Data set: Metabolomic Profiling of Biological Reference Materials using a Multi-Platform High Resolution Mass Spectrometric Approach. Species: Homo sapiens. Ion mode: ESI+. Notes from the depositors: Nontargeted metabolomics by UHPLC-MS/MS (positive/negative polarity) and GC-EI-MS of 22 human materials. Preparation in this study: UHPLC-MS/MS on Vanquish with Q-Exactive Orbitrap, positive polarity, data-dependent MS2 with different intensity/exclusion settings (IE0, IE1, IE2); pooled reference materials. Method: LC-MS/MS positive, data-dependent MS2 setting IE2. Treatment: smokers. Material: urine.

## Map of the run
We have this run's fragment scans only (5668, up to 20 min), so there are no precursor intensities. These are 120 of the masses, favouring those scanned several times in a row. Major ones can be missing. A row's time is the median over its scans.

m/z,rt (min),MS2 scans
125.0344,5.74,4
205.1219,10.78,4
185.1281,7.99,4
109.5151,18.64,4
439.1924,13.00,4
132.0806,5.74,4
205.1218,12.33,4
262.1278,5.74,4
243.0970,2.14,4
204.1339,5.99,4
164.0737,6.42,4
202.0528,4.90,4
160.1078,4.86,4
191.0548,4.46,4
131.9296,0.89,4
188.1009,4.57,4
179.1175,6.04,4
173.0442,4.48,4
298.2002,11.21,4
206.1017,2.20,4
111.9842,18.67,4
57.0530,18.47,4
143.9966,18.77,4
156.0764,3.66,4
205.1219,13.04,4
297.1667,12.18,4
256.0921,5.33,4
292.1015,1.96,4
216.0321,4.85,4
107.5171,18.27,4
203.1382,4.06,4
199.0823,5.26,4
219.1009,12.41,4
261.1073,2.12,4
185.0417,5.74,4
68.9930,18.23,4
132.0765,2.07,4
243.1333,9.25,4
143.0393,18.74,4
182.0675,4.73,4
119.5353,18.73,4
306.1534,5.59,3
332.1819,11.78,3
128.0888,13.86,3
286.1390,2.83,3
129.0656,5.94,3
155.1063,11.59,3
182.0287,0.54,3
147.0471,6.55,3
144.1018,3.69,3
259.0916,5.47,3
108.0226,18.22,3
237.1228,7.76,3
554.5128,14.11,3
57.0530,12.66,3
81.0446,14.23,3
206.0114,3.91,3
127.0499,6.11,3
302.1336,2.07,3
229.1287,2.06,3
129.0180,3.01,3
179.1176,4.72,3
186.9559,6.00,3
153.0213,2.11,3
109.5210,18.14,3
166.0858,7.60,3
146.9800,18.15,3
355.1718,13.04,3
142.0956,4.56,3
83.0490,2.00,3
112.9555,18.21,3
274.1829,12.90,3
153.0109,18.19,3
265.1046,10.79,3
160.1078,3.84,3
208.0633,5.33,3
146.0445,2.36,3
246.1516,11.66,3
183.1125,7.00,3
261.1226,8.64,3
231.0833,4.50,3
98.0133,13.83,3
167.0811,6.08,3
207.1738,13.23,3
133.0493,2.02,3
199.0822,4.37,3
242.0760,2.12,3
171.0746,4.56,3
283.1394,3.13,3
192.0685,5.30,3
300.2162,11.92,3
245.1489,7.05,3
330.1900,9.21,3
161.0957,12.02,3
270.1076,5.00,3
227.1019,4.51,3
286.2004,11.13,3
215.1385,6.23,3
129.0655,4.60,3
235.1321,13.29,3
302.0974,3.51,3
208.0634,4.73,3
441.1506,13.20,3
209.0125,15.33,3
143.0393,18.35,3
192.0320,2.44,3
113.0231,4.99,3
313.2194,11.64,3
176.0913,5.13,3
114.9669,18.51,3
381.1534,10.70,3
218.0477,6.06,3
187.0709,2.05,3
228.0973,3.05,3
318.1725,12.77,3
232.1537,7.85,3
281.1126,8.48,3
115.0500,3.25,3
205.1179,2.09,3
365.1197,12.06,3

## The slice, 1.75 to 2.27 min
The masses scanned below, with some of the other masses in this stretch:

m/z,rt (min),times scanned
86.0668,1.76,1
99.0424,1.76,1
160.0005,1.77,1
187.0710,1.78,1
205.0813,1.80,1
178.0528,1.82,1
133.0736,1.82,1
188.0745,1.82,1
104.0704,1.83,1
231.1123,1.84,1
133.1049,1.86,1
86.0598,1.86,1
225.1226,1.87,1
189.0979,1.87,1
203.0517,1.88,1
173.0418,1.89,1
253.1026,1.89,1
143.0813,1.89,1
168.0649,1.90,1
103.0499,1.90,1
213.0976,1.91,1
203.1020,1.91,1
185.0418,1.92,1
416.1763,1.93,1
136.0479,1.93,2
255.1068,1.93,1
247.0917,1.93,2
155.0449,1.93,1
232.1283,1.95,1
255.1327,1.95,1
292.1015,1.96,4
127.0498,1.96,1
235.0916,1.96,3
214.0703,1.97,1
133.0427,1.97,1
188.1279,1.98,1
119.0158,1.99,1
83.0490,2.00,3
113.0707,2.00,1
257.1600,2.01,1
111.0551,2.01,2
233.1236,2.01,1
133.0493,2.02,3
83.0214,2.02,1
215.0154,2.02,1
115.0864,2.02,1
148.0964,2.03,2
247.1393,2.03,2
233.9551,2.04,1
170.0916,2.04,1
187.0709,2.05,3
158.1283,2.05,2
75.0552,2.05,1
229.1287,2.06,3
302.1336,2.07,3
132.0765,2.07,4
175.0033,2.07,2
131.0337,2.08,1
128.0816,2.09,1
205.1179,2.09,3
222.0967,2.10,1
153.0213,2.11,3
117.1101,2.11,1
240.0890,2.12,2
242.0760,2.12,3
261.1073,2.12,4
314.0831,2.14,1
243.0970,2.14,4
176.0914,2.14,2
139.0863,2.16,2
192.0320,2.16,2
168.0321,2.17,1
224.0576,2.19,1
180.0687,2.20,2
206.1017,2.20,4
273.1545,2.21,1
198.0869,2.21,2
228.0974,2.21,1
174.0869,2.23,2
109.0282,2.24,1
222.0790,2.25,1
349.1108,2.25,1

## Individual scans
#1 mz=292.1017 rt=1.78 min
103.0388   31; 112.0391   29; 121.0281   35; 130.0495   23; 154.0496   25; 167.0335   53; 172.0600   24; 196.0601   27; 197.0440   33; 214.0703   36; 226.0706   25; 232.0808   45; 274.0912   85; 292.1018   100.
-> Ion formula C11H18NO8+; adduct and structure open.
Peaks: 103.0388 = C4H7O3+ | 112.0391 = C5H6NO2+ | 121.0281 = C7H5O2+ | 130.0495 = C5H8NO3+ | 154.0496 = C7H8NO3+ | 167.0335 = C8H7O4+ | 172.0600 = C7H10NO4+ | 196.0601 = C9H10NO4+ | 197.0440 = C9H9O5+ | 214.0703 = C9H12NO5+ (loss of C2H6O3) | 226.0706 = C10H12NO5+ | 232.0808 = C9H14NO6+ (loss of C2H4O2) | 274.0912 = C11H16NO7+ (loss of H2O) | 292.1018 = precursor

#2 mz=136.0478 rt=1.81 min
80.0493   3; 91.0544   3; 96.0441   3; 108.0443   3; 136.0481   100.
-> Ion formula C4H7N3NaO+; adduct and structure open. Another ion of the same compound would help confirm this.

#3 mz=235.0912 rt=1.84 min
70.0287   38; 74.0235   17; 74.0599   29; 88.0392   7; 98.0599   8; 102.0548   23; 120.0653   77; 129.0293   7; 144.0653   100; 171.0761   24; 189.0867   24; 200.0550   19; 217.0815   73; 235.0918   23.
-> Tentatively beta-aspartyl-threonine, CC(O)C(NC(=O)CC(N)C(=O)O)C(=O)O or a related isomer (C8H14N2O6, [M+H]+).
Chance of each structure for C8H14N2O6 [M+H]+: beta-aspartyl-threonine, CC(O)C(NC(=O)CC(N)C(=O)O)C(=O)O (0.38) | aspartylthreonine, CC(O)C(NC(=O)C(N)CC(=O)O)C(=O)O (0.09) | other (0.53)
Peaks: 70.0287 = C3H4NO+ | 74.0235 = C2H4NO2+ | 74.0599 = C3H8NO+ | 88.0392 = C3H6NO2+ | 98.0599 = C5H8NO+ | 102.0548 = C4H8NO2+ | 120.0653 = C4H10NO3+ | 129.0293 = C4H5N2O3+ | 144.0653 = C6H10NO3+ (loss of C2H5NO3) | 171.0761 = C7H11N2O3+ (loss of CH2O2 + H2O) | 189.0867 = C7H13N2O4+ (loss of CH2O2) | 200.0550 = C8H10NO5+ (loss of H2O + NH3) | 217.0815 = C8H13N2O5+ (loss of H2O) | 235.0918 = precursor

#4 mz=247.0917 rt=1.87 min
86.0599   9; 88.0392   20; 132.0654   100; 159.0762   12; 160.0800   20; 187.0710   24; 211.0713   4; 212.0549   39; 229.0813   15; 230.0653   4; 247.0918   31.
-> Tentatively NC(CC(=O)O)C(=O)N1CC(O)CC1C(=O)O or a related isomer (C9H14N2O6, [M+H]+).
Peaks: 86.0599 = C4H8NO+ | 88.0392 = C3H6NO2+ | 132.0654 = C5H10NO3+ | 159.0762 = C6H11N2O3+ (loss of C3H4O3) | 187.0710 = C7H11N2O4+ (loss of C2H4O2) | 212.0549 = C9H10NO5+ (loss of H2O + NH3) | 229.0813 = C9H13N2O5+ (loss of H2O) | 247.0918 = precursor

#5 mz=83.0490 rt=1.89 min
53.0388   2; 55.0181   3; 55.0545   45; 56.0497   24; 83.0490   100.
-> Ion formula C5H7O+; adduct and structure open.
Peaks: 53.0388 = C4H5+ (loss of CH2O) | 55.0181 = C3H3O+ (loss of C2H4) | 55.0545 = C4H7+ (loss of CO) | 83.0490 = precursor

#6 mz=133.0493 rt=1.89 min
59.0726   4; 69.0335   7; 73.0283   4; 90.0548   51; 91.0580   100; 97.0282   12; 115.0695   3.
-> Tentative composition C5H9O4+. Some main peaks are unassigned, so the spectrum may be mixed.

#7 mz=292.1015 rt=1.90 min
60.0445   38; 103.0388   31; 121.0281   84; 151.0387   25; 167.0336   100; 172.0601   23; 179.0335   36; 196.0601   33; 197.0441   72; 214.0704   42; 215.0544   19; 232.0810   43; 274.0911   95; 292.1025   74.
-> Ion formula C11H18NO8+; adduct and structure open. Class: Organooxygen compounds.
Peaks: 60.0445 = C2H6NO+ | 103.0388 = C4H7O3+ | 121.0281 = C7H5O2+ | 151.0387 = C8H7O3+ | 167.0336 = C8H7O4+ | 172.0601 = C7H10NO4+ | 179.0335 = C9H7O4+ | 196.0601 = C9H10NO4+ | 197.0441 = C9H9O5+ | 214.0704 = C9H12NO5+ (loss of C2H6O3) | 215.0544 = C9H11O6+ (loss of C2H7NO2) | 232.0810 = C9H14NO6+ (loss of C2H4O2) | 274.0911 = C11H16NO7+ (loss of H2O) | 292.1025 = precursor

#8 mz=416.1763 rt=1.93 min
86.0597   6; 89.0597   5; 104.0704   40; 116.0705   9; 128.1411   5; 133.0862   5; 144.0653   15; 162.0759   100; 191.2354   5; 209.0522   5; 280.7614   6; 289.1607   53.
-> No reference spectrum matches. No confident formula. Fragments with one fitting formula: 162.0759 C6H12NO4+, 144.0653 C6H10NO3+, 133.0862 C6H13O3+, 116.0705 C5H10NO2+, 104.0704 C4H10NO2+, 86.0597 C4H8NO+.

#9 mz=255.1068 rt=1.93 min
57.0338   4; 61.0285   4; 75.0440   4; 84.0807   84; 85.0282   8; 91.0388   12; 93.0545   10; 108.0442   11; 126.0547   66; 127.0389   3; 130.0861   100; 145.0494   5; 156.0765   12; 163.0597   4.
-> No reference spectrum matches. No confident formula. Mass differences fit C6H10O5 to 93.0545. Fragments with one fitting formula: 156.0765 C6H10N3O2+, 130.0861 C6H12NO2+, 126.0547 C6H8NO2+, 108.0442 C6H6NO+, 93.0545 C3H9O3+, 91.0388 C3H7O3+, 85.0282 C4H5O2+, 84.0807 C5H10N+.

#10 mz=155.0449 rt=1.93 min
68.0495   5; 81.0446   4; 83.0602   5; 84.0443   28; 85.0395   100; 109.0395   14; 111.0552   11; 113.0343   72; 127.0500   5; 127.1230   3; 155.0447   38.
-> Ion formula C6H7N2O3+; adduct and structure open.
Peaks: 68.0495 = C4H6N+ (loss of C2HNO3) | 81.0446 = C4H5N2+ (loss of C2H2O3) | 83.0602 = C4H7N2+ (loss of C2O3) | 84.0443 = C4H6NO+ (loss of C2HNO2) | 85.0395 = C3H5N2O+ (loss of C3H2O2) | 109.0395 = C5H5N2O+ (loss of CH2O2) | 111.0552 = C5H7N2O+ (loss of CO2) | 113.0343 = C4H5N2O2+ (loss of C2H2O) | 127.0500 = C5H7N2O2+ (loss of CO) | 155.0447 = precursor

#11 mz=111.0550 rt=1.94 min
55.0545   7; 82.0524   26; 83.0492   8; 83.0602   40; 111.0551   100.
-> Likely formula C5H6N2O ([M+H]+, ion C5H7N2O+). Class: Azoles.
Chance of each structure for C5H6N2O [M+H]+: Imidazole-4-acetaldehyde, O=CCc1c[nH]cn1 (0.48) | other (0.52)
Peaks: 55.0545 = C4H7+ (loss of CN2O) | 83.0602 = C4H7N2+ (loss of CO) | 111.0551 = precursor

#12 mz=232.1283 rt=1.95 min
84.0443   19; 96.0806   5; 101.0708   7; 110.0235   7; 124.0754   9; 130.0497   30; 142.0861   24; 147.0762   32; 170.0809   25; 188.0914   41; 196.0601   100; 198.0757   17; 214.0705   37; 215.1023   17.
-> Likely formula C9H17N3O4 ([M+H]+, ion C9H18N3O4+). Class: Carboxylic acids and derivatives.
Peaks: 84.0443 = C4H6NO+ | 96.0806 = C6H10N+ | 101.0708 = C4H9N2O+ | 110.0235 = C5H4NO2+ | 124.0754 = C7H10NO+ | 130.0497 = C5H8NO3+ | 142.0861 = C7H12NO2+ (loss of C2H6N2O2) | 147.0762 = C5H11N2O3+ (loss of C4H7NO) | 170.0809 = C8H12NO3+ (loss of CH6N2O) | 188.0914 = C8H14NO4+ (loss of CH4N2) | 215.1023 = C9H15N2O4+ (loss of NH3)

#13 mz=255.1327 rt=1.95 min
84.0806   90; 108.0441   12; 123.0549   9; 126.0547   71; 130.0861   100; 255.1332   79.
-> Likely formula C12H18N2O4 ([M+H]+, ion C12H19N2O4+). Class: Carboxylic acids and derivatives.
Chance of each structure: NC(CCCC[n+]1cc(O)cc(CO)c1)C(=O)O as [M]+ (0.12) | Pyridosine, Cc1cc(=O)c(O)cn1CCCCC(N)C(=O)O as [M+H]+ (0.10) | Cc1c(O)c(=O)ccn1CCCCC(N)C(=O)O as [M+H]+ (0.04) | other (0.74)
Peaks: 84.0806 = C5H10N+ | 108.0441 = C6H6NO+ | 123.0549 = C6H7N2O+ | 126.0547 = C6H8NO2+ | 130.0861 = C6H12NO2+ | 255.1332 = precursor

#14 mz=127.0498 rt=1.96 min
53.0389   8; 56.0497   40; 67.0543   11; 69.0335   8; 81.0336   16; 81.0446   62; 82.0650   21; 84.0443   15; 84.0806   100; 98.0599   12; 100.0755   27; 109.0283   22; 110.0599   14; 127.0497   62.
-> Likely formula C5H6N2O2 ([M+H]+, ion C5H7N2O2+).

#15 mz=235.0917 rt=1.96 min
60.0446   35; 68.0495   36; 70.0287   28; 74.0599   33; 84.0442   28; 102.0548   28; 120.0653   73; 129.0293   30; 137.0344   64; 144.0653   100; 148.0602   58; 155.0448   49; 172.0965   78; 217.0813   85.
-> Likely formula C8H14N2O6 ([M+H]+, ion C8H15N2O6+).
Chance of each structure for C8H14N2O6 [M+H]+: beta-aspartyl-threonine, CC(O)C(NC(=O)CC(N)C(=O)O)C(=O)O (0.38) | aspartylthreonine, CC(O)C(NC(=O)C(N)CC(=O)O)C(=O)O (0.09) | other (0.53)
Peaks: 60.0446 = C2H6NO+ | 68.0495 = C4H6N+ | 70.0287 = C3H4NO+ | 74.0599 = C3H8NO+ | 84.0442 = C4H6NO+ | 102.0548 = C4H8NO2+ | 120.0653 = C4H10NO3+ | 129.0293 = C4H5N2O3+ | 137.0344 = C6H5N2O2+ | 144.0653 = C6H10NO3+ (loss of C2H5NO3) | 148.0602 = C5H10NO4+ (loss of C3H5NO2) | 155.0448 = C6H7N2O3+ | 217.0813 = C8H13N2O5+ (loss of H2O)

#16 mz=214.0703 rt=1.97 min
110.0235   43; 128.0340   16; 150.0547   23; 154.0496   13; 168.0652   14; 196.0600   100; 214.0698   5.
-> Ion formula C9H12NO5+; adduct and structure open.
Peaks: 110.0235 = C5H4NO2+ | 128.0340 = C5H6NO3+ (loss of C4H6O2) | 150.0547 = C8H8NO2+ (loss of CH2O2 + H2O) | 154.0496 = C7H8NO3+ (loss of C2H4O2) | 168.0652 = C8H10NO3+ (loss of CH2O2) | 196.0600 = C9H10NO4+ (loss of H2O) | 214.0698 = precursor

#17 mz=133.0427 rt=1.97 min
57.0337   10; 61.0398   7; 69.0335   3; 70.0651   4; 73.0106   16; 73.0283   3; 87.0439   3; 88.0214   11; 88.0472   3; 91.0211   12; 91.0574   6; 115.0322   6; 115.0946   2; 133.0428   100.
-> Likely formula C4H8N2OS ([M+H]+, ion C4H9N2OS+).
Chance of each structure for C4H8N2OS [M+H]+: 2-oxopropyl carbamimidothioate, CC(=O)CSC(=N)N (0.12) | (2-amino-4,5-dihydro-1,3-thiazol-4-yl)methanol, NC1=NC(CO)CS1 (0.04) | CC1SC(N)=NC1O (in silico) (0.03) | other (0.81)
Peaks: 57.0337 = C3H5O+ (loss of CH4N2S) | 69.0335 = C4H5O+ (loss of H4N2S) | 70.0651 = C4H8N+ (loss of HNOS) | 73.0106 = C3H5S+ (loss of CH4N2O) | 88.0214 = C3H6NS+ (loss of CH3NO) | 91.0211 = C3H7OS+ (loss of CH2N2) | 115.0322 = C4H7N2S+ (loss of H2O) | 133.0428 = precursor

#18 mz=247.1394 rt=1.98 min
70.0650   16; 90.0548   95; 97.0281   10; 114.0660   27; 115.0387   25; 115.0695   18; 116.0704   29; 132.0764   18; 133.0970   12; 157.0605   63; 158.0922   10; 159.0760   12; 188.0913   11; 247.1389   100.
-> Likely formula C9H18N4O4 ([M+H]+, ion C9H19N4O4+). Class: Carboxylic acids and derivatives.
Peaks: 70.0650 = C4H8N+ | 90.0548 = C3H8NO2+ | 97.0281 = C5H5O2+ | 114.0660 = C4H8N3O+ | 115.0387 = C5H7O3+ | 116.0704 = C5H10NO2+ | 132.0764 = C4H10N3O2+ | 133.0970 = C5H13N2O2+ | 157.0605 = C6H9N2O3+ (loss of C3H10N2O) | 158.0922 = C6H12N3O2+ (loss of C3H7NO2) | 159.0760 = C6H11N2O3+ (loss of C3H8N2O) | 188.0913 = C8H14NO4+ (loss of CH5N3) | 247.1389 = precursor

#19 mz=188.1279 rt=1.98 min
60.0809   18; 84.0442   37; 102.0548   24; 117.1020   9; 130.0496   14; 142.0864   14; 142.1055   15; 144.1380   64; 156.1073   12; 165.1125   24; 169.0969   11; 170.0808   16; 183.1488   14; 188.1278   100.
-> Tentative composition C9H18NO3+. This spectrum alone may not be enough to confirm it.
Peaks: 60.0809 = C3H10N+ | 84.0442 = C4H6NO+ | 102.0548 = C4H8NO2+ (loss of C5H10O) | 130.0496 = C5H8NO3+ (loss of C4H10) | 142.0864 = C7H12NO2+ (loss of C2H6O) | 144.1380 = C8H18NO+ (loss of CO2) | 188.1278 = precursor

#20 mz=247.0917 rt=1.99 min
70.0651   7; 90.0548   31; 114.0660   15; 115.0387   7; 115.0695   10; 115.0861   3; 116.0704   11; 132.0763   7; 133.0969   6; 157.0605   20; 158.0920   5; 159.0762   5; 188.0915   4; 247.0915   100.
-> Tentative composition C9H15N2O6+.
Chance of each structure: NC(=O)CC(NC1OC(CO)C(O)C1O)C(=O)O as [M+H-H2O]+ (0.09) | 5,6-Dihydrouridine, O=C1CCN(C2OC(CO)C(O)C2O)C(=O)N1 as [M+H]+ (0.08) | other (0.83)
Peaks: 70.0651 = C4H8N+ | 90.0548 = C3H8NO2+ | 115.0387 = C5H7O3+ | 115.0861 = C5H11N2O+ | 116.0704 = C5H10NO2+ | 133.0969 = C5H13N2O2+ | 157.0605 = C6H9N2O3+ (loss of C3H6O3) | 159.0762 = C6H11N2O3+ (loss of C3H4O3) | 188.0915 = C8H14NO4+ (loss of CHNO2) | 247.0915 = precursor

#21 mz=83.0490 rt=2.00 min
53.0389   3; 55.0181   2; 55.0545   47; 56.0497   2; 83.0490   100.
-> Ion formula C5H7O+; adduct and structure open.
Peaks: 53.0389 = C4H5+ (loss of CH2O) | 55.0181 = C3H3O+ (loss of C2H4) | 55.0545 = C4H7+ (loss of CO) | 83.0490 = precursor

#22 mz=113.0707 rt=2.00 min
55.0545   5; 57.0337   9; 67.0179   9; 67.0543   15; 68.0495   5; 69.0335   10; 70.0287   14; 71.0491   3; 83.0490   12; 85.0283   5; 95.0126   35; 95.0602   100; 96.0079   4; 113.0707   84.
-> Likely formula C5H8N2O ([M+H]+, ion C5H9N2O+).
Peaks: 55.0545 = C4H7+ (loss of CH2N2O) | 57.0337 = C3H5O+ (loss of C2H4N2) | 67.0179 = C4H3O+ (loss of CH6N2) | 68.0495 = C4H6N+ (loss of CH3NO) | 69.0335 = C4H5O+ (loss of CH4N2) | 70.0287 = C3H4NO+ (loss of C2H5N) | 95.0602 = C5H7N2+ (loss of H2O) | 113.0707 = precursor

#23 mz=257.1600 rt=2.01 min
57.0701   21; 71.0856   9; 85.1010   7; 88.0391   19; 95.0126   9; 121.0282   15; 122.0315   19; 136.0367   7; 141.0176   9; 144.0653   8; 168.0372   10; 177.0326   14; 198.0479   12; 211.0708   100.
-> Tentative composition C11H21N4O3+. This spectrum alone may not be enough to confirm it.

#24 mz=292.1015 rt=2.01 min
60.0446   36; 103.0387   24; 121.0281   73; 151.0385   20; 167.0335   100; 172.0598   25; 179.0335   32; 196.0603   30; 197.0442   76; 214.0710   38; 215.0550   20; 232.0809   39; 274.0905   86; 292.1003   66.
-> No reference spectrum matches. No confident formula. Mass differences fit H2O to 274.0905, C2H4O2 to 232.0809. Fragments with one fitting formula: 103.0387 C4H7O3+, 60.0446 C2H6NO+.

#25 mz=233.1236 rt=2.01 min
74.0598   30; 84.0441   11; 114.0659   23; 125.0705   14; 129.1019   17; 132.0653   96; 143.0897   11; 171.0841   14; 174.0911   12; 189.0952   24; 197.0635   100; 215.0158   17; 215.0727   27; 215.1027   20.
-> Tentative composition C8H17N4O4+. This scan alone may not settle the call.

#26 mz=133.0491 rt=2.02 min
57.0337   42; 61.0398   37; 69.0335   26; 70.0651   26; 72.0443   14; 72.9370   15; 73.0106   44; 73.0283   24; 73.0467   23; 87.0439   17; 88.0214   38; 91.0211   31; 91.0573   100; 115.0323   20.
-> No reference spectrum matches. No confident formula. Mass differences fit CH2O2 to 87.0439, C2H4O2 to 73.0283, CH2O2 + H2O to 69.0335. Fragments with one fitting formula: 87.0439 C4H7O2+, 73.0283 C3H5O2+, 72.0443 C3H6NO+, 70.0651 C4H8N+, 69.0335 C4H5O+, 57.0337 C3H5O+.

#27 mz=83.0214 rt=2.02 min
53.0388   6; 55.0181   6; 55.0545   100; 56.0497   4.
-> Tentative composition CH4N2NaO+.

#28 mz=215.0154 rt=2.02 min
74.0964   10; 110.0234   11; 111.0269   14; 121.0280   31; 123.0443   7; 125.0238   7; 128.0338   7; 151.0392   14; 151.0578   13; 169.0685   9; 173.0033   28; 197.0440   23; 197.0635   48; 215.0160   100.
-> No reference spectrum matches. No confident formula. Fragments with one fitting formula: 110.0234 C5H4NO2+.

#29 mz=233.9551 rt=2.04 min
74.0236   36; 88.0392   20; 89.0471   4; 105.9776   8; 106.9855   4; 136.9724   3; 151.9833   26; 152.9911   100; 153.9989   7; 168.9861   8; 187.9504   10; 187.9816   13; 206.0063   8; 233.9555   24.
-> Likely formula C3H7NO5S3 ([M+H]+, ion C3H8NO5S3+). Class: Carboxylic acids and derivatives.
Peaks: 74.0236 = C2H4NO2+ | 88.0392 = C3H6NO2+ | 151.9833 = C3H6NO2S2+ (loss of H2O3S) | 153.9989 = C3H8NO2S2+ (loss of SO3) | 187.9504 = C2H6NO3S3+ (loss of CH2O2) | 233.9555 = precursor

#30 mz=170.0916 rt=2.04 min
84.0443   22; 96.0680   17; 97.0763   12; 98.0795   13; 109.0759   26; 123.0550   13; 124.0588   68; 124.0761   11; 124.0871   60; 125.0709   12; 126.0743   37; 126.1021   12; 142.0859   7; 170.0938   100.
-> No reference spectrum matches. No confident formula. Mass differences fit CO2 to 126.1021, CH3NO to 125.0709, CH2O2 to 124.0871. Fragments with one fitting formula: 142.0859 C7H12NO2+, 126.1021 C6H12N3+, 125.0709 C6H9N2O+, 124.0871 C6H10N3+, 124.0761 C7H10NO+, 123.0550 C6H7N2O+, 109.0759 C6H9N2+, 97.0763 C5H9N2+, 84.0443 C4H6NO+.

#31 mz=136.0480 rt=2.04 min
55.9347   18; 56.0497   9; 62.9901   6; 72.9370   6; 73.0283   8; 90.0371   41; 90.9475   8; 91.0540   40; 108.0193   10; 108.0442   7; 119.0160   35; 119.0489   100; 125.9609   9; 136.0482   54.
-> Ion formula C4H7N3NaO+; adduct and structure open. Another ion of the same compound would help confirm this.

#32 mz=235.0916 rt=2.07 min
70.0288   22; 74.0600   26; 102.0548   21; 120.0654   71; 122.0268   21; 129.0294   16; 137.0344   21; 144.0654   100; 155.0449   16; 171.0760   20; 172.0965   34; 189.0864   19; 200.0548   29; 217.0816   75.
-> Tentatively beta-aspartyl-threonine, CC(O)C(NC(=O)CC(N)C(=O)O)C(=O)O or a related isomer (C8H14N2O6, [M+H]+).
Chance of each structure for C8H14N2O6 [M+H]+: beta-aspartyl-threonine, CC(O)C(NC(=O)CC(N)C(=O)O)C(=O)O (0.38) | aspartylthreonine, CC(O)C(NC(=O)C(N)CC(=O)O)C(=O)O (0.09) | other (0.53)
Peaks: 70.0288 = C3H4NO+ | 74.0600 = C3H8NO+ | 102.0548 = C4H8NO2+ | 120.0654 = C4H10NO3+ | 129.0294 = C4H5N2O3+ | 137.0344 = C6H5N2O2+ | 144.0654 = C6H10NO3+ (loss of C2H5NO3) | 155.0449 = C6H7N2O3+ | 171.0760 = C7H11N2O3+ (loss of CH2O2 + H2O) | 189.0864 = C7H13N2O4+ (loss of CH2O2) | 200.0548 = C8H10NO5+ (loss of H2O + NH3) | 217.0816 = C8H13N2O5+ (loss of H2O)

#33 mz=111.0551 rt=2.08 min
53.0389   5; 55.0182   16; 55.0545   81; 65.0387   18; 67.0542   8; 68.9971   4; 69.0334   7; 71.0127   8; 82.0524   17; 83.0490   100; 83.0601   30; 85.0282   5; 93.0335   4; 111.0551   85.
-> Ion formula C5H7N2O+; adduct and structure open. Class: Azoles.
Peaks: 53.0389 = C4H5+ (loss of CH2N2O) | 55.0182 = C3H3O+ (loss of C2H4N2) | 55.0545 = C4H7+ (loss of CN2O) | 69.0334 = C4H5O+ (loss of CH2N2) | 83.0601 = C4H7N2+ (loss of CO) | 111.0551 = precursor

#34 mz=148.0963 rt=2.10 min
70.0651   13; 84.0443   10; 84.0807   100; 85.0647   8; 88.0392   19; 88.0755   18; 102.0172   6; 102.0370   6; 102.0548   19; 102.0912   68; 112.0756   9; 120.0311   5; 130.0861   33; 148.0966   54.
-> Level 3: C6H13NO3 | [M+H]+ | CC(O)CNC(C)C(=O)O or isomer.
Peaks: 70.0651 = C4H8N+ (loss of C2H6O3) | 84.0443 = C4H6NO+ | 84.0807 = C5H10N+ (loss of CH2O2 + H2O) | 88.0755 = C4H10NO+ (loss of C2H4O2) | 102.0548 = C4H8NO2+ (loss of C2H6O) | 102.0912 = C5H12NO+ (loss of CH2O2) | 130.0861 = C6H12NO2+ (loss of H2O) | 148.0966 = precursor

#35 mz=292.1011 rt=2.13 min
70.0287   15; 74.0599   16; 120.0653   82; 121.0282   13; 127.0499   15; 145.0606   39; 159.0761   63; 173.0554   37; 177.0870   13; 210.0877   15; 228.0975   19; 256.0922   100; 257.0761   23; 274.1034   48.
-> Tentative composition C11H18NO8+. This scan alone may not settle the call. Some main peaks are unassigned, so the spectrum may be mixed.

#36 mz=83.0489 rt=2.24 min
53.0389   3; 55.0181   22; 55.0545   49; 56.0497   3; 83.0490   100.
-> Ion formula C5H7O+; adduct and structure open.
Peaks: 53.0389 = C4H5+ (loss of CH2O) | 55.0181 = C3H3O+ (loss of C2H4) | 55.0545 = C4H7+ (loss of CO) | 83.0490 = precursor

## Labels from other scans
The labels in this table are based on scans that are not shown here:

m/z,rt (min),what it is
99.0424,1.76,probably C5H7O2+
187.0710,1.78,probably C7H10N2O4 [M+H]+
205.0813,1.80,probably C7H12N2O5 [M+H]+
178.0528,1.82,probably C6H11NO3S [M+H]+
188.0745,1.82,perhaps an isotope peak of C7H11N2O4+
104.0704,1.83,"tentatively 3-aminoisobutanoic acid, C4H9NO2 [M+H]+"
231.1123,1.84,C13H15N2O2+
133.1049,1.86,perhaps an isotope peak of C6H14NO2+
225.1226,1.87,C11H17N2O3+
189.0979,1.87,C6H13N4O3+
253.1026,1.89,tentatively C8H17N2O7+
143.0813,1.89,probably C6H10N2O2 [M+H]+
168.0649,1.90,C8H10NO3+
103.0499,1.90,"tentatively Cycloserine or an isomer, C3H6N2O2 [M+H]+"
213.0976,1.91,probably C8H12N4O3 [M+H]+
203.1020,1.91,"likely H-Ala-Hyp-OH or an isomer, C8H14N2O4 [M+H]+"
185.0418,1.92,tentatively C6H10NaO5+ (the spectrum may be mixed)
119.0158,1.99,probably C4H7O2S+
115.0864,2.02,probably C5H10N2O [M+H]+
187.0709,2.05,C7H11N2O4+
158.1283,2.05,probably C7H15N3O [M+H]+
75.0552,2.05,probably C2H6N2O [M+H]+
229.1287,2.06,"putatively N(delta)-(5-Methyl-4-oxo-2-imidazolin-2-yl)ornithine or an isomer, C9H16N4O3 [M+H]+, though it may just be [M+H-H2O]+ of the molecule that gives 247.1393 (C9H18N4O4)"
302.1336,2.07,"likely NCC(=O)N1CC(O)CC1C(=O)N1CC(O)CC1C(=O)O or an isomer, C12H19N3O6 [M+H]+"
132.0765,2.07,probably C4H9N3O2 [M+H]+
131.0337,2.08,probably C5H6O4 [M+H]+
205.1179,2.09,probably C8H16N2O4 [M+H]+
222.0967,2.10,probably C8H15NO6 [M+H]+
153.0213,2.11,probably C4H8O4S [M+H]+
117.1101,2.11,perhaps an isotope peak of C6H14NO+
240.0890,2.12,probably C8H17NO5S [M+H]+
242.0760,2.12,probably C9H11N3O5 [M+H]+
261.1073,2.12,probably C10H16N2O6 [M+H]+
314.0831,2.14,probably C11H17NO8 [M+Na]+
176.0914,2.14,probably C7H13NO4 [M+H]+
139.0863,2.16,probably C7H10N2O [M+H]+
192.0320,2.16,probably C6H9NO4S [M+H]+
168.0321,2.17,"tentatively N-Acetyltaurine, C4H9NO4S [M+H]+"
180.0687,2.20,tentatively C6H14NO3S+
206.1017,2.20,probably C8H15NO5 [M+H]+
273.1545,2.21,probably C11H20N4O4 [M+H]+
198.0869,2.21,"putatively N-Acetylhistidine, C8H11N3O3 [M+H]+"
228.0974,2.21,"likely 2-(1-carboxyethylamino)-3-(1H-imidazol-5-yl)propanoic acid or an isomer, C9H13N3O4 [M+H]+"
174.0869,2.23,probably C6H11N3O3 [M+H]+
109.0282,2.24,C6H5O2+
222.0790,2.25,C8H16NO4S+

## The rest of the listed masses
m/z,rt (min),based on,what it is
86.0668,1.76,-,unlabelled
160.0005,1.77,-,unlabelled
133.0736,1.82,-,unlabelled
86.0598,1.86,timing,probably [M+H-H2O]+ of the molecule that gives 104.0704 (tentatively 3-aminoisobutanoic acid)
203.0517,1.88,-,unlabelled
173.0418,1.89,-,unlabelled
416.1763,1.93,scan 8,unlabelled
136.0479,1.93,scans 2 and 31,probably C4H7N3NaO+
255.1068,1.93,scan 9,unlabelled
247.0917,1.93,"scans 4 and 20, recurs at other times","tentatively NC(CC(=O)O)C(=O)N1CC(O)CC1C(=O)O or an isomer, C9H14N2O6 [M+H]+ (perhaps background, or a peak's tail)"
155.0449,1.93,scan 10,C6H7N2O3+
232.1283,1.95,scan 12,probably C9H17N3O4 [M+H]+
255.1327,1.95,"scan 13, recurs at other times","probably C12H18N2O4 [M+H]+ (perhaps background, or a peak's tail)"
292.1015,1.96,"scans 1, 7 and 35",C11H18NO8+
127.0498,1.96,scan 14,probably C5H6N2O2 [M+H]+
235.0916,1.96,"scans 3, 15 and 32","tentatively beta-aspartyl-threonine or an isomer, C8H14N2O6 [M+H]+"
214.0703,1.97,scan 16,C9H12NO5+
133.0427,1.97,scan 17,probably C4H8N2OS [M+H]+
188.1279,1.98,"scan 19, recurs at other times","tentatively C9H18NO3+ (perhaps background, or a peak's tail)"
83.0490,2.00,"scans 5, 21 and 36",C5H7O+
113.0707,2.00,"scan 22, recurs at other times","probably C5H8N2O [M+H]+ (perhaps background, or a peak's tail)"
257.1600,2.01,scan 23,tentatively C11H21N4O3+
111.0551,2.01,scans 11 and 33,probably C5H6N2O [M+H]+
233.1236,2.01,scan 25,tentatively C8H17N4O4+
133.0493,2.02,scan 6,tentatively C5H9O4+ (the spectrum may be mixed)
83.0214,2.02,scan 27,tentatively CH4N2NaO+
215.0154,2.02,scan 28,unlabelled
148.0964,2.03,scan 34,"tentatively CC(O)CNC(C)C(=O)O or an isomer, C6H13NO3 [M+H]+"
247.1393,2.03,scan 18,probably C9H18N4O4 [M+H]+
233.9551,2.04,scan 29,probably C3H7NO5S3 [M+H]+
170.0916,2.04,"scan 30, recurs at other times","unlabelled (perhaps background, or a peak's tail)"
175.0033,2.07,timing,probably [M+Na]+ of the molecule that gives 153.0213 (C4H8O4S)
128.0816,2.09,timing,probably [M+NH4]+ of the molecule that gives 111.0551 (C5H6N2O)
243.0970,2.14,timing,probably [M+H-H2O]+ of the molecule that gives 261.1073 (C10H16N2O6)
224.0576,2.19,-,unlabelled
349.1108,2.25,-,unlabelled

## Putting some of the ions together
- At 1.83 min, 2 masses probably come from one molecule, tentatively 3-aminoisobutanoic acid (C4H9NO2): 104.0704 [M+H]+ and 86.0598 [M+H-H2O]+.
- At 2.01 min, 2 masses probably come from one molecule, C5H6N2O: 111.0551 [M+H]+ and 128.0816 [M+NH4]+.
- At 2.11 min, 2 masses probably come from one molecule, C4H8O4S: 153.0213 [M+H]+ and 175.0033 [M+Na]+.
- At 2.12 min, 2 masses probably come from one molecule, C10H16N2O6: 261.1073 [M+H]+ and 243.0970 [M+H-H2O]+.